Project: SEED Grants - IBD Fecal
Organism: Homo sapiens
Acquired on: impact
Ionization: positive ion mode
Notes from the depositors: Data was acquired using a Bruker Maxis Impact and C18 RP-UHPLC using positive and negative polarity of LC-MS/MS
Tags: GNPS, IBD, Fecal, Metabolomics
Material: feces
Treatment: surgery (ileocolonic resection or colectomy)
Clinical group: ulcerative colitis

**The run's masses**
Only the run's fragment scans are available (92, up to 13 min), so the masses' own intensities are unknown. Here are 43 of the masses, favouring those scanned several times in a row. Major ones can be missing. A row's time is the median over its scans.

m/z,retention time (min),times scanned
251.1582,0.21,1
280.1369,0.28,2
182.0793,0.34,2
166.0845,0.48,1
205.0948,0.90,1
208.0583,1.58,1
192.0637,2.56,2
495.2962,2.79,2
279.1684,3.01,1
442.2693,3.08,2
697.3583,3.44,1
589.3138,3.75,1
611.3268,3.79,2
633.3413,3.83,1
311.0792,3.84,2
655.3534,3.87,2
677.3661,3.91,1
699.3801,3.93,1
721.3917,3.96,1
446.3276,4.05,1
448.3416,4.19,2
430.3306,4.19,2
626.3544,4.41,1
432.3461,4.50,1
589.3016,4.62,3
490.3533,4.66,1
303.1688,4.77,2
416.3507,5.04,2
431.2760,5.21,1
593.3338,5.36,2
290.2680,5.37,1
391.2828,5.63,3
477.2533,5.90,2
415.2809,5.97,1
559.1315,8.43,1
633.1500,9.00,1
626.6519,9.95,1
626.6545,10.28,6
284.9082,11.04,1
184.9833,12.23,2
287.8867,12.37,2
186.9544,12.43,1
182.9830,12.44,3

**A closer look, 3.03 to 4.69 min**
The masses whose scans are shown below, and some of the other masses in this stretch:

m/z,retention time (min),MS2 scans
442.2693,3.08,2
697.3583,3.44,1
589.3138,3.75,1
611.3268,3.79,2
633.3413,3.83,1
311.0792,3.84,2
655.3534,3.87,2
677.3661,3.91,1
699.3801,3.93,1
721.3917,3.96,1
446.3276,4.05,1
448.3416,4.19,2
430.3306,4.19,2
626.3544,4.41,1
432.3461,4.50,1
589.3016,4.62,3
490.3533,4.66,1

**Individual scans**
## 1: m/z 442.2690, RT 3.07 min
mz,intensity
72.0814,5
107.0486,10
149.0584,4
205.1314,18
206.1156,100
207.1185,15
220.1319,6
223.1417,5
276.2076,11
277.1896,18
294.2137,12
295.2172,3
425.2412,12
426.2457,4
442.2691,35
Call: Likely formula C25H35N3O4 ([M+H]+, ion C25H36N3O4+). Class: Phenols.
Structure candidates for C25H35N3O4 [M+H]+, most likely first:
  NCCCCN(CCCNC(=O)CCc1ccc(O)cc1)C(=O)CCc1ccc(O)cc1 (in silico) 11%
  O=C(CCc1ccc(O)cc1)NCCCCNCCCNC(=O)CCc1ccc(O)cc1 (in silico) 5%
  not listed 84%
Assigned peaks:
  442.2691 = C25H36N3O4+ precursor
  425.2412 = C25H33N2O4+
  294.2137 = C16H28N3O2+
  277.1896 = C16H25N2O2+
  223.1417 = C12H19N2O2+
  220.1319 = C13H18NO2+
  206.1156 = C12H16NO2+
  205.1314 = C12H17N2O+
  149.0584 = C9H9O2+
  107.0486 = C7H7O+
  72.0814 = C4H10N+

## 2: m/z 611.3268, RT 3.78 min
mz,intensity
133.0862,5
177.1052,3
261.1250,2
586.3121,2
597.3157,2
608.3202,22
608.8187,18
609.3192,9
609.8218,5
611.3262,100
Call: Ion formula probably C33H45N4O7+. What was isolated is the M+2 isotope of that ion.

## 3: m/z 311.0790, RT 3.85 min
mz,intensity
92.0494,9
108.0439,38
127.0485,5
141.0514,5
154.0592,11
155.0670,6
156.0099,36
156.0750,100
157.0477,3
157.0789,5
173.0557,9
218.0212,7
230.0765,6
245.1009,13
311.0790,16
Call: [M+H]+ of C12H14N4O4S, probably Sulfadimethoxine, COc1cc(NS(=O)(=O)c2ccc(N)cc2)nc(OC)n1.
Structure candidates for C12H14N4O4S [M+H]+, most likely first:
  Sulfadimethoxine, COc1cc(NS(=O)(=O)c2ccc(N)cc2)nc(OC)n1 79%
  sulphamoprine, COc1cc(OC)nc(NS(=O)(=O)c2ccc(N)cc2)n1 9%
  Sulfadoxine, COc1ncnc(NS(=O)(=O)c2ccc(N)cc2)c1OC 5%
  not listed 7%
Assigned peaks:
  311.0790 = C12H15N4O4S+ precursor
  245.1009 = C12H13N4O2+
  218.0212 = C6H8N3O4S+
  156.0750 = C6H10N3O2+
  156.0099 = C6H6NO2S+
  154.0592 = C6H8N3O2+
  127.0485 = C5H7N2O2+
  108.0439 = C6H6NO+
  92.0494 = C6H6N+

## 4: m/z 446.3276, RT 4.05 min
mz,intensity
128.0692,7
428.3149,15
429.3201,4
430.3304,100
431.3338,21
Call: The ion is C27H44NO4+.

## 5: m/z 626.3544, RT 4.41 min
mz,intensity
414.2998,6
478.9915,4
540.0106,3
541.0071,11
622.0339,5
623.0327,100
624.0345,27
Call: The ion is C32H52NO11+. Much of the strong signal is not assigned to this ion.

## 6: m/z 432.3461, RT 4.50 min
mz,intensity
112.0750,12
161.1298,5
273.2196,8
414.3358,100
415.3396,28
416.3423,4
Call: [M+H]+ of C27H45NO3; a weak lead is CC1CNC2C(C)C3C(CC4C5CCC6CC(O)CCC6(C)C5CCC43C)OC2(O)C1 or something close to it. Class: Steroids and steroid derivatives.
Structure candidates for C27H45NO3 [M+H]+, most likely first:
  CC1CNC2C(C)C3C(CC4C5CCC6CC(O)CCC6(C)C5CCC43C)OC2(O)C1 35%
  CC1CNC2(CC1O)OC1CC3C4CCC5CC(O)CCC5(C)C4CCC3(C)C1C2C 6%
  Peimine, CC1CCC2N(C1)CC1C3CC4C(CC(O)C5CC(O)CCC54C)C3CCC1C2(C)O 3%
  not listed 56%
Assigned peaks:
  414.3358 = C27H44NO2+
  273.2196 = C19H29O+
  161.1298 = C12H17+
  112.0750 = C6H10NO+

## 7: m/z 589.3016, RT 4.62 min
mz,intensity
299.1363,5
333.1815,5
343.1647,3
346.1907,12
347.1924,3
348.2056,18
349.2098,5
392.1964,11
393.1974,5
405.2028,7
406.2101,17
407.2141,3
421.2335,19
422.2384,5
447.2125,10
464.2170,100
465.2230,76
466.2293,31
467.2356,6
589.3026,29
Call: Likely formula C33H40N4O6 ([M+H]+, ion C33H41N4O6+).
Structure candidates for C33H40N4O6 [M+H]+, most likely first:
  CC=C1C(=CC2=NC(=Cc3[nH]c(CC4NC(=O)C(CC)=C4C)c(C)c3CCC(=O)O)C(CCC(=O)O)=C2C)NC(=O)C1C (in silico) 13%
  not listed 87%
Assigned peaks:
  589.3026 = C33H41N4O6+ precursor
  465.2230 = C28H33O6+
  447.2125 = C28H31O5+
  405.2028 = C26H29O4+
  348.2056 = C22H26N3O+
  346.1907 = C22H24N3O+
  333.1815 = C23H25O2+
  299.1363 = C17H19N2O3+

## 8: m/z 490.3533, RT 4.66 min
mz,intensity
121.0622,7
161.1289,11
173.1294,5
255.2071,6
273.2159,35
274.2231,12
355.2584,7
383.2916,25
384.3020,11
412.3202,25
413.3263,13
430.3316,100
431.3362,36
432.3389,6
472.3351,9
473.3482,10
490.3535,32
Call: Likely formula C29H47NO5 ([M+H]+, ion C29H48NO5+).

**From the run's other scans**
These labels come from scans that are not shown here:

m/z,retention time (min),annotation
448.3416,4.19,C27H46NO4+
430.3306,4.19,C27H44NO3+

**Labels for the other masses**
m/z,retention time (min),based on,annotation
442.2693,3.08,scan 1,probably C25H35N3O4 [M+H]+
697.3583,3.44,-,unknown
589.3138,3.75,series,"probably an ethoxylated polymer, in a series 44.026 Da apart in neutral mass"
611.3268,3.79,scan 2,"perhaps an isotope peak of C33H45N4O7+, in a PEG-type series, so probably a contaminant"
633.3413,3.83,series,"probably an ethoxylated polymer, in a series 44.026 Da apart in neutral mass"
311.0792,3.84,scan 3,"likely Sulfadimethoxine, C12H14N4O4S [M+H]+, often an added standard"
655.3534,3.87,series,"probably an ethoxylated polymer, in a series 44.026 Da apart in neutral mass"
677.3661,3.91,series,"probably an ethoxylated polymer, in a series 44.026 Da apart in neutral mass"
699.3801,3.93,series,"probably an ethoxylated polymer, in a series 44.026 Da apart in neutral mass"
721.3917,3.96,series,"probably an ethoxylated polymer, in a series 44.026 Da apart in neutral mass"
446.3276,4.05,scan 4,probably C27H44NO4+
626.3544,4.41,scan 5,probably C32H52NO11+ (the spectrum may be mixed)
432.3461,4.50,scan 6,"tentatively CC1CNC2C(C)C3C(CC4C5CCC6CC(O)CCC6(C)C5CCC43C)OC2(O)C1 or an isomer, C27H45NO3 [M+H]+"
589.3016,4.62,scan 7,probably C33H40N4O6 [M+H]+
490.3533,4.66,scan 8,probably C29H47NO5 [M+H]+